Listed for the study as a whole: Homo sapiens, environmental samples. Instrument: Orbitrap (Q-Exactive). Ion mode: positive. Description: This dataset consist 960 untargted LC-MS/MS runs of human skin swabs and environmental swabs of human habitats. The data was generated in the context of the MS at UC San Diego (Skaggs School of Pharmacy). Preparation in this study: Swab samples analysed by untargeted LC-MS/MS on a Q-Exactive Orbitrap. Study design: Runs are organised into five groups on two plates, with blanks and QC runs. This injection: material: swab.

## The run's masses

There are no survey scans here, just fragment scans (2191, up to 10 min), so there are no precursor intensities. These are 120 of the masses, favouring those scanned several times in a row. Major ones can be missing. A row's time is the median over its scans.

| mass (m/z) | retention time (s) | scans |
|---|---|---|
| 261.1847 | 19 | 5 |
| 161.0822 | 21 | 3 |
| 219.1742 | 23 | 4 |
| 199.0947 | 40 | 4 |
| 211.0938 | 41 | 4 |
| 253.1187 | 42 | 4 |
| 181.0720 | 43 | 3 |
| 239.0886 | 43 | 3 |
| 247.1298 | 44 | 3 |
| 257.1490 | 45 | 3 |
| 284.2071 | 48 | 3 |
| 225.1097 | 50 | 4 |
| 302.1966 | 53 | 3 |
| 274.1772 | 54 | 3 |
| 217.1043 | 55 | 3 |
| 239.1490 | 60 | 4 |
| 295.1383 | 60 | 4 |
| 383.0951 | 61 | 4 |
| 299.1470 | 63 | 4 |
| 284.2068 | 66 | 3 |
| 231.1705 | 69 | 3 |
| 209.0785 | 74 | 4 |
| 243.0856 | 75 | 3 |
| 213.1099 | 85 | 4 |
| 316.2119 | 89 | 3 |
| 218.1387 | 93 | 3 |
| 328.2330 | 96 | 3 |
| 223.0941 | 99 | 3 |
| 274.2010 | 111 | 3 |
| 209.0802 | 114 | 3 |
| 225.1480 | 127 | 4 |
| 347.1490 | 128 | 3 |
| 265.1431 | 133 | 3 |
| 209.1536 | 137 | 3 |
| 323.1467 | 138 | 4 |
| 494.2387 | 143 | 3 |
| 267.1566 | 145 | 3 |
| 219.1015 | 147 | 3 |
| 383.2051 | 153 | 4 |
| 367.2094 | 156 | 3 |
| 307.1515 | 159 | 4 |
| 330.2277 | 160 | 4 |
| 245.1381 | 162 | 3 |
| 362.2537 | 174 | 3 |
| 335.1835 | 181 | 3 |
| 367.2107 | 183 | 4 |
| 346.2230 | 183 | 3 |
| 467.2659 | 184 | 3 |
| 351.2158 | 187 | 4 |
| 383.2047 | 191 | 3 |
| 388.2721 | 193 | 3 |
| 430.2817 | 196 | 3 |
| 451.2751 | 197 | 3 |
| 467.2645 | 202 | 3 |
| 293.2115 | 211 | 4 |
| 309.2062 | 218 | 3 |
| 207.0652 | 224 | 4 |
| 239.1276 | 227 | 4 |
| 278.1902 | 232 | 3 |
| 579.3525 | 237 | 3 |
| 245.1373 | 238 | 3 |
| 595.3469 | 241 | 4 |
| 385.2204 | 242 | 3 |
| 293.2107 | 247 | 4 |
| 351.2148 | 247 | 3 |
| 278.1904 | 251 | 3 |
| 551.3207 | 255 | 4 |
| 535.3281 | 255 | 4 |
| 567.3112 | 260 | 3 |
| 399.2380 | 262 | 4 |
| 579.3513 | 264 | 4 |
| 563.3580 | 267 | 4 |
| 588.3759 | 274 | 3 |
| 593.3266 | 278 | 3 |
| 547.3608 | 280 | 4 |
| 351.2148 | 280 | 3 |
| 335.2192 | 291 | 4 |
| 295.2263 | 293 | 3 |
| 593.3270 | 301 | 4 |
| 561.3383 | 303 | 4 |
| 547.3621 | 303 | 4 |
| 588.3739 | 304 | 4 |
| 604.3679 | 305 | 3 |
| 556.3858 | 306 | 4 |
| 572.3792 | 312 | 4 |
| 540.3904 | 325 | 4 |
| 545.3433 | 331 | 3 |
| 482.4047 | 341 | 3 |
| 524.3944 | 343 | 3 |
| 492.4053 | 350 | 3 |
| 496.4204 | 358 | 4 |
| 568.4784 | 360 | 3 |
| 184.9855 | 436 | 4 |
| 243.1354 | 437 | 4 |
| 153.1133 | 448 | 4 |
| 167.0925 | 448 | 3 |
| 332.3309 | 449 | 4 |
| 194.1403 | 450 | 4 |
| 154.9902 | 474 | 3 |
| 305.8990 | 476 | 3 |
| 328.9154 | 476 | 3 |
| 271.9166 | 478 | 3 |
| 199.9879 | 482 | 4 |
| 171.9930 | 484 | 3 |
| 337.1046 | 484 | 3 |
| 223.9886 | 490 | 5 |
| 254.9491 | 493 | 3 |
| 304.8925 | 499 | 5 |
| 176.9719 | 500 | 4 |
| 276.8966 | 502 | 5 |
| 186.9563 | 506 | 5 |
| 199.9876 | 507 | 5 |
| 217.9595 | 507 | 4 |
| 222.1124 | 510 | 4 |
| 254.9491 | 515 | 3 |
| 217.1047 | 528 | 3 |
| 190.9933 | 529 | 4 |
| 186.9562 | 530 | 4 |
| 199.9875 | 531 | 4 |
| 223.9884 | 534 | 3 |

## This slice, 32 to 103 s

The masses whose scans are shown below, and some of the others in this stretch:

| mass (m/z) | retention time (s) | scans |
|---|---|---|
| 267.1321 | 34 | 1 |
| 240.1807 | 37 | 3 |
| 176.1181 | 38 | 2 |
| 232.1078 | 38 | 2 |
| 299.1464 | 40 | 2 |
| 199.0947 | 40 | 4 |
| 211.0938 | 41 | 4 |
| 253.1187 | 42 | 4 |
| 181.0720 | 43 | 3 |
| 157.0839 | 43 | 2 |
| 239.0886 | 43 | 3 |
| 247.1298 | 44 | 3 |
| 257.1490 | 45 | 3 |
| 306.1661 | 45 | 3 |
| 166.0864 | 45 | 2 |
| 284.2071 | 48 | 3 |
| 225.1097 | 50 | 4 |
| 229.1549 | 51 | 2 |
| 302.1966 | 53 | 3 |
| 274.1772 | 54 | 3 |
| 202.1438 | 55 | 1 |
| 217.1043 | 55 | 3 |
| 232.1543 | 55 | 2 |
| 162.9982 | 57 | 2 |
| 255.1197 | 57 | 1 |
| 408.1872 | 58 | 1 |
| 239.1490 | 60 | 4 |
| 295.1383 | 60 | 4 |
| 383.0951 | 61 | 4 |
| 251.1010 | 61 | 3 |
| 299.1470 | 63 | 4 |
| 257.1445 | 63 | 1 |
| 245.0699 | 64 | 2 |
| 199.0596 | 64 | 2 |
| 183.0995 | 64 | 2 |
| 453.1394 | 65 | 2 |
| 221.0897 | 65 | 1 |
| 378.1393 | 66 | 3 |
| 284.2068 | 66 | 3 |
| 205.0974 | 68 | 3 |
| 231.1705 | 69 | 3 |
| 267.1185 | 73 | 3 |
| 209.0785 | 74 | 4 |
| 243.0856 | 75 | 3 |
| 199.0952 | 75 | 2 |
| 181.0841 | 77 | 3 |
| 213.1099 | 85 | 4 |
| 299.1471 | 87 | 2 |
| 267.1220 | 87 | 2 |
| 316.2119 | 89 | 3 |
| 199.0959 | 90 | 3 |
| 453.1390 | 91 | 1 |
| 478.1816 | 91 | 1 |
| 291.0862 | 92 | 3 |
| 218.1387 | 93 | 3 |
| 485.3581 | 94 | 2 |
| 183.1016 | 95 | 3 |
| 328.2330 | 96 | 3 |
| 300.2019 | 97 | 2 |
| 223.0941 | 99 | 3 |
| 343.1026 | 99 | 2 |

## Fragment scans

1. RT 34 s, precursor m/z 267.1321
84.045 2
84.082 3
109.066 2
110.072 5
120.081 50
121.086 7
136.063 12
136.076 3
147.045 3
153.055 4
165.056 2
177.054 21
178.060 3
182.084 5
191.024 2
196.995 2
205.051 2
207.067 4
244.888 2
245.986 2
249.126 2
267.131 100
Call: Low-mass fragments fit 136.076 C8H10NO+, 120.081 C8H10N+.

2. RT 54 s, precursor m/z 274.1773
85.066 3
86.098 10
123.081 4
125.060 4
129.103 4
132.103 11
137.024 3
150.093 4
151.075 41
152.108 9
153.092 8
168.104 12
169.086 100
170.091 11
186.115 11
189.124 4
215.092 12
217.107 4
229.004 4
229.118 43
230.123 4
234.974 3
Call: Ion formula probably C12H24N3O4+. A better scan would help confirm this.
Fragment ions: 229.118 = C10H17N2O4+ (loss of C2H7N); 186.115 = C12H14N2+•; 169.086 = C9H13O3+ (loss of C3H11N3O); 153.092 = C9H13O2+ (loss of C3H11N3O2); 152.108 = C9H14NO+ (loss of C3H10N2O3); 151.075 = C9H11O2+; 129.103 = C6H13N2O+ (loss of C6H11NO3); 125.060 = C7H9O2+ (loss of C5H15N3O2)

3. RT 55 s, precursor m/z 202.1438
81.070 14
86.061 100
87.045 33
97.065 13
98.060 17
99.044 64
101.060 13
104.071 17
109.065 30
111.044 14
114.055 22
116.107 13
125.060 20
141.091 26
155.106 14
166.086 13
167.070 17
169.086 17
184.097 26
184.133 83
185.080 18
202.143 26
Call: Ion C10H20NO3+, likely [M+H]+ of C10H19NO3; structure open.
Fragment ions: 202.143 = precursor; 184.133 = C10H18NO2+ (loss of H2O); 155.106 = C9H15O2+ (loss of CH5NO); 141.091 = C8H13O2+ (loss of C2H7NO); 125.060 = C7H9O2+; 116.107 = C6H14NO+ (loss of C4H6O2); 114.055 = C5H8NO2+ (loss of C5H12O); 111.044 = C6H7O2+; 109.065 = C7H9O+; 104.071 = C4H10NO2+ (loss of C6H10O); 101.060 = C5H9O2+ (loss of C5H11NO); 99.044 = C5H7O2+ (loss of C5H13NO); 98.060 = C5H8NO+ (loss of C5H12O2); 97.065 = C6H9O+ (loss of C4H11NO2); 87.045 = C4H7O2+ (loss of C6H13NO); 86.061 = C4H8NO+ (loss of C6H12O2); 81.070 = C6H9+ (loss of C4H11NO3)

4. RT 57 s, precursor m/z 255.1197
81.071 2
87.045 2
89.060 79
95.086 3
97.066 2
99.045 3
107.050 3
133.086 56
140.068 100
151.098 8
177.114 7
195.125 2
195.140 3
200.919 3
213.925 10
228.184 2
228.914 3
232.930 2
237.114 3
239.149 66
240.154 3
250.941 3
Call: Low-mass fragments fit 133.086 C6H13O3+, 89.060 C4H9O2+.

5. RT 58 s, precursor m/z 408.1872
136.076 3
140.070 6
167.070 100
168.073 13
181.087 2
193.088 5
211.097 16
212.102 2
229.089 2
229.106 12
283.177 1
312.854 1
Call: Tentatively COc1cc(CC(O)CO)cc(OC)c1OC1OC(CO)C(O)C(O)C1O or a related isomer (C17H26O10, [M+NH4]+).
Fragment ions: 229.106 = C11H17O5+ (loss of C6H13NO5); 211.097 = C11H15O4+ (loss of C6H15NO6); 167.070 = C9H11O3+

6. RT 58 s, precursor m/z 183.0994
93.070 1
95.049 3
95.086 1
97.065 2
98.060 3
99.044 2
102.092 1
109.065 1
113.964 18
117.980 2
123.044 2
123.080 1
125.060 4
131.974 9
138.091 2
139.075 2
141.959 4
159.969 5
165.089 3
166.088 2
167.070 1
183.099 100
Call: Composition C6H11N6O+; not identified further.

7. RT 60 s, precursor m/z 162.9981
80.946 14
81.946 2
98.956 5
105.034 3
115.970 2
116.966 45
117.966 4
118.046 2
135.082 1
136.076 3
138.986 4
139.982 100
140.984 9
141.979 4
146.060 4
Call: Reads as inorganic or metal-containing ion.

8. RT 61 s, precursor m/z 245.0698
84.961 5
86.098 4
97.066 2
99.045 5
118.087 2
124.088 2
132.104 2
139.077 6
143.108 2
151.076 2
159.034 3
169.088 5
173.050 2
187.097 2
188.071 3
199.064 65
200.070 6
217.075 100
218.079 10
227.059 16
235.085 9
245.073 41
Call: Reads as metal adduct ion.

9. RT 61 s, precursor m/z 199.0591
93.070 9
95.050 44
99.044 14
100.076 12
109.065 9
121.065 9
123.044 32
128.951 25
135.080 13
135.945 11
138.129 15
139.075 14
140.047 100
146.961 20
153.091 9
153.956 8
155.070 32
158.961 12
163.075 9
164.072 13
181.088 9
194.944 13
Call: Tentatively Syringic acid, COc1cc(C(=O)O)cc(OC)c1O or a related isomer (C9H10O5, [M+H]+). Likely class: Benzene and substituted derivatives.
Fragment ions: 155.070 = C8H11O3+ (loss of CO2); 140.047 = C7H8O3+•; 123.044 = C7H7O2+ (loss of C2H4O3); 121.065 = C8H9O+ (loss of CH2O4); 109.065 = C7H9O+ (loss of C2H2O4); 99.044 = C5H7O2+ (loss of C4H4O3); 95.050 = C6H7O+ (loss of C3H4O4); 93.070 = C7H9+ (loss of C2H2O5)
Ranked candidates for C9H10O5 [M+H]+: 0.32 Syringic acid, COc1cc(C(=O)O)cc(OC)c1O; 0.16 3-Hydroxy-4,5-dimethoxybenzoic acid, COc1cc(C(=O)O)cc(O)c1OC; 0.52 none of these

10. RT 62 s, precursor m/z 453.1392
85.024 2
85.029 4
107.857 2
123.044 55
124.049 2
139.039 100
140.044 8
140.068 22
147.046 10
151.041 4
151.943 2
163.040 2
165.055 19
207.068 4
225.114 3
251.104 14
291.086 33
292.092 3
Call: Ion C21H25O11+, likely [M+H]+ of C21H24O11; structure open.
Fragment ions: 291.086 = C15H15O6+ (loss of C6H10O5); 165.055 = C9H9O3+; 139.039 = C7H7O3+; 123.044 = C7H7O2+; 85.029 = C4H5O2+
Ranked candidates for C21H24O11 [M+H]+: 0.50 Catechin 7-O-glucopyranoside, OCC1OC(Oc2cc(O)c3c(c2)OC(c2ccc(O)c(O)c2)C(O)C3)C(O)C(O)C1O; 0.17 Catechin-5-O-glucoside, OCC1OC(Oc2cc(O)cc3c2CC(O)C(c2ccc(O)c(O)c2)O3)C(O)C(O)C1O; 0.07 Catechin 4'-O-glucopyranoside, OCC1OC(Oc2ccc(C3Oc4cc(O)cc(O)c4CC3O)cc2O)C(O)C(O)C1O; 0.05 Catechin 3'-glucoside, OCC1OC(Oc2cc(C3Oc4cc(O)cc(O)c4CC3O)ccc2O)C(O)C(O)C1O; 0.21 none of these

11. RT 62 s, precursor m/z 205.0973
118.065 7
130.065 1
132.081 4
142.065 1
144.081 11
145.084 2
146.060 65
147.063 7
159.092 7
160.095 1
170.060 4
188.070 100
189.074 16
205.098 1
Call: Level 2: Tryptophan | C11H12N2O2 | [M+H]+ | NC(Cc1c[nH]c2ccccc12)C(=O)O Alternative with the same formula: O=C(O)CNCc1c[nH]c2ccccc12.
Fragment ions: 205.098 = precursor; 188.070 = C11H10NO2+ (loss of NH3); 170.060 = C11H8NO+ (loss of H2O + NH3); 159.092 = C10H11N2+ (loss of CH2O2); 146.060 = C9H8NO+ (loss of C2H5NO); 144.081 = C10H10N+ (loss of CH3NO2); 142.065 = C10H8N+ (loss of CH5NO2); 132.081 = C9H10N+ (loss of C2H3NO2); 130.065 = C9H8N+ (loss of C2H5NO2); 118.065 = C8H8N+ (loss of C3H5NO2)

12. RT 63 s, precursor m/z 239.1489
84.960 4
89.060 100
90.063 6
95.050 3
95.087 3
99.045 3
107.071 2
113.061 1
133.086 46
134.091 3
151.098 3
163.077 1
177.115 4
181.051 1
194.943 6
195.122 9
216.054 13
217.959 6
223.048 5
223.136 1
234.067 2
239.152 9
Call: Composition C10H23O6+; not identified further. Likely class: Organooxygen compounds. May be an in-source fragment.
Fragment ions: 195.122 = C8H19O5+ (loss of C2H4O); 133.086 = C6H13O3+ (loss of C4H10O3); 89.060 = C4H9O2+ (loss of C6H14O4)

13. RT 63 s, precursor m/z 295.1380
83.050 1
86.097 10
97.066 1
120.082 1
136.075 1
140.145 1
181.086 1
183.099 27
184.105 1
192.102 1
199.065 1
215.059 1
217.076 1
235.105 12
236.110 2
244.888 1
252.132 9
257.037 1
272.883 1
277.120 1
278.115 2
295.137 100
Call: Candidate ion formulas, none certain: C11H20N4NaO4+ 0.08. Losses from the precursor: HNCO to 252.132. Low-mass fragments fit 86.097 C5H12N+.

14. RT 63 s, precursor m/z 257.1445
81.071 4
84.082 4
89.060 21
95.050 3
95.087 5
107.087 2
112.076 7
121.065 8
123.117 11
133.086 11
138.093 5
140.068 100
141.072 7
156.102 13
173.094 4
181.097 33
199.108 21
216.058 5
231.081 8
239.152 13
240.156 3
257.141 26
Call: Low-mass fragments fit 112.076 C6H10NO+.

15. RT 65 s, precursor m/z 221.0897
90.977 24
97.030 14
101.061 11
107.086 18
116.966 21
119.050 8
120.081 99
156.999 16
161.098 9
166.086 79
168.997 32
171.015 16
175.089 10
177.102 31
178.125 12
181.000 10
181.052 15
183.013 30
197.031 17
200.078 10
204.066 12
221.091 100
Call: Ion formula probably C9H14N2NaO3+.

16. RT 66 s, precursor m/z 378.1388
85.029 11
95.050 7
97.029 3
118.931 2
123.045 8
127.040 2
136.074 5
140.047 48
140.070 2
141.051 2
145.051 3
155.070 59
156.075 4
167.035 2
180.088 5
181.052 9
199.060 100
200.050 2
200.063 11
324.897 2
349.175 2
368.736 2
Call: Glucosyringic acid, COc1cc(C(=O)O)cc(OC)c1OC1OC(CO)C(O)C(O)C1O or a close isomer (C15H20O10, [M+NH4]+).
Fragment ions: 199.060 = C9H11O5+ (loss of C6H13NO5); 180.088 = C6H14NO5+ (loss of C9H10O5); 155.070 = C8H11O3+; 140.047 = C7H8O3+•; 85.029 = C4H5O2+
Ranked candidates for C15H20O10 [M+NH4]+: 0.40 Glucosyringic acid, COc1cc(C(=O)O)cc(OC)c1OC1OC(CO)C(O)C(O)C1O; 0.12 Benzoic acid + 1O, 2MeO, O-Hex, COc1cc(C(=O)OC2OC(CO)C(O)C(O)C2O)cc(OC)c1O; 0.48 none of these

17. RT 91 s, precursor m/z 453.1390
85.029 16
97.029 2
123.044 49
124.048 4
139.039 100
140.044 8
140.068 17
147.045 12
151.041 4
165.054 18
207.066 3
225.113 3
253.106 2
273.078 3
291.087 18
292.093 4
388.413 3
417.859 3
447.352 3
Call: Ion C21H25O11+, likely [M+H]+ of C21H24O11; structure open. Likely class: Flavonoids.
Fragment ions: 291.087 = C15H15O6+ (loss of C6H10O5); 165.054 = C9H9O3+; 139.039 = C7H7O3+; 123.044 = C7H7O2+; 85.029 = C4H5O2+
Ranked candidates for C21H24O11 [M+H]+: 0.50 Catechin 7-O-glucopyranoside, OCC1OC(Oc2cc(O)c3c(c2)OC(c2ccc(O)c(O)c2)C(O)C3)C(O)C(O)C1O; 0.17 Catechin-5-O-glucoside, OCC1OC(Oc2cc(O)cc3c2CC(O)C(c2ccc(O)c(O)c2)O3)C(O)C(O)C1O; 0.07 Catechin 4'-O-glucopyranoside, OCC1OC(Oc2ccc(C3Oc4cc(O)cc(O)c4CC3O)cc2O)C(O)C(O)C1O; 0.05 Catechin 3'-glucoside, OCC1OC(Oc2cc(C3Oc4cc(O)cc(O)c4CC3O)ccc2O)C(O)C(O)C1O; 0.21 none of these

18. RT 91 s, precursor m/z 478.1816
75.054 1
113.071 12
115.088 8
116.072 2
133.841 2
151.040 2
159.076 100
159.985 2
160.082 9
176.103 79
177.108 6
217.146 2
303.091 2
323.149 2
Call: Low-mass fragments fit 159.076 C6H11N2O3+, 113.071 C5H9N2O+.

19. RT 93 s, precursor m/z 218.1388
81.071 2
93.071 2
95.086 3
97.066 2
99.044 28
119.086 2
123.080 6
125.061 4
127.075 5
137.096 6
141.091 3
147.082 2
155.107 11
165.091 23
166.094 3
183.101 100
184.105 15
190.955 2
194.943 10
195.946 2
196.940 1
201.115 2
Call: Ion C10H20NO4+, likely [M+NH4]+ of C10H16O4; structure open.
Fragment ions: 183.101 = C10H15O3+ (loss of H2O + NH3); 165.091 = C10H13O2+ (loss of 2 H2O + NH3); 155.107 = C9H15O2+ (loss of CH5NO2); 137.096 = C9H13O+; 127.075 = C7H11O2+ (loss of C3H9NO2); 99.044 = C5H7O2+ (loss of C5H13NO2)
Ranked candidates for C10H16O4 [M+NH4]+: 0.18 6,9-dioxo-decanoic acid, CC(=O)CCC(=O)CCCCC(=O)O; 0.82 none of these

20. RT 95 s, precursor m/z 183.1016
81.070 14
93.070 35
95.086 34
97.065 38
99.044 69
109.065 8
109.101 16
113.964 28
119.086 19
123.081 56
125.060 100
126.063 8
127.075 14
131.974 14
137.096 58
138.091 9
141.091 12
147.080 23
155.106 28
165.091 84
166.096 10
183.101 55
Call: Elutes with scan 19, and the two masses fit one molecule, C10H16O4, as [M+NH4]+ there and [M+H-H2O]+ here. So this ion is probably C10H15O3+.
Fragment ions: 183.101 = precursor; 165.091 = C10H13O2+ (loss of H2O); 155.106 = C9H15O2+ (loss of CO); 147.080 = C10H11O+ (loss of 2 H2O); 141.091 = C8H13O2+ (loss of C2H2O); 137.096 = C9H13O+ (loss of CH2O2); 127.075 = C7H11O2+ (loss of C3H4O); 125.060 = C7H9O2+ (loss of C3H6O); 119.086 = C9H11+ (loss of CH2O2 + H2O); 109.101 = C8H13+ (loss of C2H2O3); 109.065 = C7H9O+ (loss of C3H6O2); 99.044 = C5H7O2+ (loss of C5H8O); 97.065 = C6H9O+ (loss of C4H6O2); 95.086 = C7H11+ (loss of C3H4O3); 93.070 = C7H9+ (loss of C3H6O3); 81.070 = C6H9+ (loss of C4H6O3)

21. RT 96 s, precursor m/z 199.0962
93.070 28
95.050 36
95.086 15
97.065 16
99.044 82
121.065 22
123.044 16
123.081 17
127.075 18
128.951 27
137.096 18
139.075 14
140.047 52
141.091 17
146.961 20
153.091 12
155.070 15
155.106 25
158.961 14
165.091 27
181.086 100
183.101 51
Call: Composition C10H15O4+; not identified further.
Fragment ions: 181.086 = C10H13O3+ (loss of H2O); 155.106 = C9H15O2+ (loss of CO2); 155.070 = C8H11O3+ (loss of C2H4O); 153.091 = C9H13O2+ (loss of CH2O2); 141.091 = C8H13O2+ (loss of C2H2O2); 140.047 = C7H8O3+•; 139.075 = C8H11O2+ (loss of C2H4O2); 137.096 = C9H13O+ (loss of CH2O3); 127.075 = C7H11O2+ (loss of C3H4O2); 123.044 = C7H7O2+ (loss of C3H8O2); 121.065 = C8H9O+ (loss of C2H6O3); 99.044 = C5H7O2+ (loss of C5H8O2); 97.065 = C6H9O+ (loss of C4H6O3); 95.086 = C7H11+ (loss of C3H4O4); 95.050 = C6H7O+ (loss of C4H8O3); 93.070 = C7H9+ (loss of C3H6O4)

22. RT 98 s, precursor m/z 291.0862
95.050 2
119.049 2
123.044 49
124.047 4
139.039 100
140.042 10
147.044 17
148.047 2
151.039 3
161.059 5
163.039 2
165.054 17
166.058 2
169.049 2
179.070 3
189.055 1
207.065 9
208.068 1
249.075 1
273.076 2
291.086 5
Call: epicatechin, C15H14O6, [M+H]+, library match (level 2). SMILES Oc1cc(O)c2c(c1)OC(c1ccc(O)c(O)c1)C(O)C2 The isomer 3`,4,4`,5,7-Pentahydroxyflavan (Oc1cc(O)c2c(c1)OC(c1ccc(O)c(O)c1)CC2O) fits about as well. (Flavonoids).
Fragment ions: 291.086 = precursor; 207.065 = C11H11O4+ (loss of C4H4O2); 189.055 = C11H9O3+ (loss of C4H6O3); 179.070 = C10H11O3+ (loss of C5H4O3); 169.049 = C8H9O4+ (loss of C7H6O2); 165.054 = C9H9O3+ (loss of C6H6O3); 163.039 = C9H7O3+ (loss of C6H8O3); 161.059 = C10H9O2+ (loss of C5H6O4); 151.039 = C8H7O3+ (loss of C7H8O3); 147.044 = C9H7O2+ (loss of C6H8O4); 139.039 = C7H7O3+ (loss of C8H8O3); 123.044 = C7H7O2+ (loss of C8H8O4); 119.049 = C8H7O+ (loss of C7H8O5); 95.050 = C6H7O+ (loss of C9H8O5)

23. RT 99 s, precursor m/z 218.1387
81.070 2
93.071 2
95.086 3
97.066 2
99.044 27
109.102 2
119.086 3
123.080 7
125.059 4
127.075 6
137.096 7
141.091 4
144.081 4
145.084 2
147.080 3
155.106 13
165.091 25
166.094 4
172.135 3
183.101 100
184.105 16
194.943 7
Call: Ion C10H20NO4+, likely [M+NH4]+ of C10H16O4; structure open.
Fragment ions: 183.101 = C10H15O3+ (loss of H2O + NH3); 165.091 = C10H13O2+ (loss of 2 H2O + NH3); 155.106 = C9H15O2+ (loss of CH5NO2); 141.091 = C8H13O2+ (loss of C2H7NO2); 137.096 = C9H13O+; 127.075 = C7H11O2+ (loss of C3H9NO2); 99.044 = C5H7O2+ (loss of C5H13NO2)
Ranked candidates for C10H16O4 [M+NH4]+: 0.18 6,9-dioxo-decanoic acid, CC(=O)CCC(=O)CCCCC(=O)O; 0.82 none of these

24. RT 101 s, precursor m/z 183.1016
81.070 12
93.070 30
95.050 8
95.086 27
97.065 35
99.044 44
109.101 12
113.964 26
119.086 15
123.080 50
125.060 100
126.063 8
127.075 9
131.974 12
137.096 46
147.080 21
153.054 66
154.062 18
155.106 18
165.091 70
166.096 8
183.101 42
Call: Comes out with scan 19, and together they fit one molecule, C10H16O4, as [M+NH4]+ there and [M+H-H2O]+ here. So this ion is probably C10H15O3+.
Fragment ions: 183.101 = precursor; 165.091 = C10H13O2+ (loss of H2O); 155.106 = C9H15O2+ (loss of CO); 154.062 = C8H10O3+•; 153.054 = C8H9O3+ (loss of C2H6); 147.080 = C10H11O+ (loss of 2 H2O); 137.096 = C9H13O+ (loss of CH2O2); 127.075 = C7H11O2+ (loss of C3H4O); 125.060 = C7H9O2+ (loss of C3H6O); 119.086 = C9H11+ (loss of CH2O2 + H2O); 109.101 = C8H13+ (loss of C2H2O3); 99.044 = C5H7O2+ (loss of C5H8O); 97.065 = C6H9O+ (loss of C4H6O2); 95.086 = C7H11+ (loss of C3H4O3); 95.050 = C6H7O+ (loss of C4H8O2); 93.070 = C7H9+ (loss of C3H6O3); 81.070 = C6H9+ (loss of C4H6O3)

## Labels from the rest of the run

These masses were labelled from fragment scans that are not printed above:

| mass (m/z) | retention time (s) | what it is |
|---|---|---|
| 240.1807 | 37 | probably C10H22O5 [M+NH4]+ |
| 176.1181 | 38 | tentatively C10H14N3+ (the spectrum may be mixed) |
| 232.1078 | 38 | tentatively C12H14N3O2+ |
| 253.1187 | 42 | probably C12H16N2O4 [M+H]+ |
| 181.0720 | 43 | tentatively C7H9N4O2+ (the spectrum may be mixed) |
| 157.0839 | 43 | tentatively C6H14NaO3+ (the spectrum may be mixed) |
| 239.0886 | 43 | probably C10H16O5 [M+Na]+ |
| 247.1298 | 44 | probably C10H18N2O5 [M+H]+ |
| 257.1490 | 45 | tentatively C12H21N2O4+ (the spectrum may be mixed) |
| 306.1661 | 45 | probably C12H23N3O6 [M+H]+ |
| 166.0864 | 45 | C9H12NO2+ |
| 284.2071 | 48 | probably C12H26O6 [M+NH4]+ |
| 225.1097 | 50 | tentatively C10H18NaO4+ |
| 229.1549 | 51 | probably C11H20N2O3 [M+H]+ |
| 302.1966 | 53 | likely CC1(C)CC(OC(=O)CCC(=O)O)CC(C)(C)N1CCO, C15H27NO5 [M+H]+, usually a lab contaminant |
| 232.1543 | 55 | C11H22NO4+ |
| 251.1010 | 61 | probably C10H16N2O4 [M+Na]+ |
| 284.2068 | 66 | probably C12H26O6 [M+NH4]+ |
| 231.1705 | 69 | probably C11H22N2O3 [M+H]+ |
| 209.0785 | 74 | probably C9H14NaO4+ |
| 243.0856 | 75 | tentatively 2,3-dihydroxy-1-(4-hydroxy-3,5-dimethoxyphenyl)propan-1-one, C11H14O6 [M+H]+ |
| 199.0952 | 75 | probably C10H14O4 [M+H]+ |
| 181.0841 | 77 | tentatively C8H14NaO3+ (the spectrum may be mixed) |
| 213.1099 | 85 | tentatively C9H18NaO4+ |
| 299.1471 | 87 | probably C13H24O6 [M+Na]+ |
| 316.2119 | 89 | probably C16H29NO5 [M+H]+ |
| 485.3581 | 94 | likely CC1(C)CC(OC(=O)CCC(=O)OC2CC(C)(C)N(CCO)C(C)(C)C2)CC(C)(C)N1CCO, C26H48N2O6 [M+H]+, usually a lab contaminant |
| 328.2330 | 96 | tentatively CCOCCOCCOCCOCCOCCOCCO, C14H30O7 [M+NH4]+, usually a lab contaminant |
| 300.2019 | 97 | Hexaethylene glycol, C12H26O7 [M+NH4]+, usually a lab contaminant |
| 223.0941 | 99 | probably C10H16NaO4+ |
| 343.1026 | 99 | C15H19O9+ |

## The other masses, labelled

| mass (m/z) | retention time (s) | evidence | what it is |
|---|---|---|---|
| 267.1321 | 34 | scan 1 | no label |
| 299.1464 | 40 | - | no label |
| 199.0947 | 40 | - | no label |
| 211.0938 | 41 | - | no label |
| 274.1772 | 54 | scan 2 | tentatively C12H24N3O4+ |
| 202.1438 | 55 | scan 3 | probably C10H19NO3 [M+H]+ |
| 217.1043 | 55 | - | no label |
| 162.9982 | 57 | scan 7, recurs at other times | probably an inorganic or metal-containing ion (perhaps background, or a peak's tail) |
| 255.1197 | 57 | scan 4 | no label |
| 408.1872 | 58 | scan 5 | tentatively COc1cc(CC(O)CO)cc(OC)c1OC1OC(CO)C(O)C(O)C1O or an isomer, C17H26O10 [M+NH4]+ |
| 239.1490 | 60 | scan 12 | C10H23O6+ |
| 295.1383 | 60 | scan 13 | no label |
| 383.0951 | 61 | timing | probably [M+Na]+ of the molecule that gives 378.1393 (Glucosyringic acid or an isomer) |
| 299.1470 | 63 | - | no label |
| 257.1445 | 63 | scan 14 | no label |
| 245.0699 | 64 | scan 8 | probably a metal adduct ion |
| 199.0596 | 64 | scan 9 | tentatively Syringic acid or an isomer, C9H10O5 [M+H]+ |
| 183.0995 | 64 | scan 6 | probably C6H11N6O+ |
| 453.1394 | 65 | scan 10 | probably C21H24O11 [M+H]+ |
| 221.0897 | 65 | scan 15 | tentatively C9H14N2NaO3+ |
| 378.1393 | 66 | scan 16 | Glucosyringic acid or an isomer, C15H20O10 [M+NH4]+ |
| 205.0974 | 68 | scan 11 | putatively Tryptophan or an isomer, C11H12N2O2 [M+H]+ |
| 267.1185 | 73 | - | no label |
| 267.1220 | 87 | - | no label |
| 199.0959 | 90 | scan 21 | C10H15O4+ |
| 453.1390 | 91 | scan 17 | probably C21H24O11 [M+H]+ |
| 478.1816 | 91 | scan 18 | no label |
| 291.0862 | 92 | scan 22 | putatively epicatechin or an isomer, C15H14O6 [M+H]+ |
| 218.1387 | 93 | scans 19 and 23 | probably C10H16O4 [M+NH4]+ |
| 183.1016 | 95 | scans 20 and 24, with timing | probably [M+H-H2O]+ of the molecule that gives 218.1387 (C10H16O4) |

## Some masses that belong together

- At 66 s, 2 masses probably come from one molecule, Glucosyringic acid or an isomer (C15H20O10): 378.1393 [M+NH4]+ and 383.0951 [M+Na]+.
- At 93 s, 2 masses probably come from one molecule, C10H16O4: 218.1387 [M+NH4]+ and 183.1016 [M+H-H2O]+.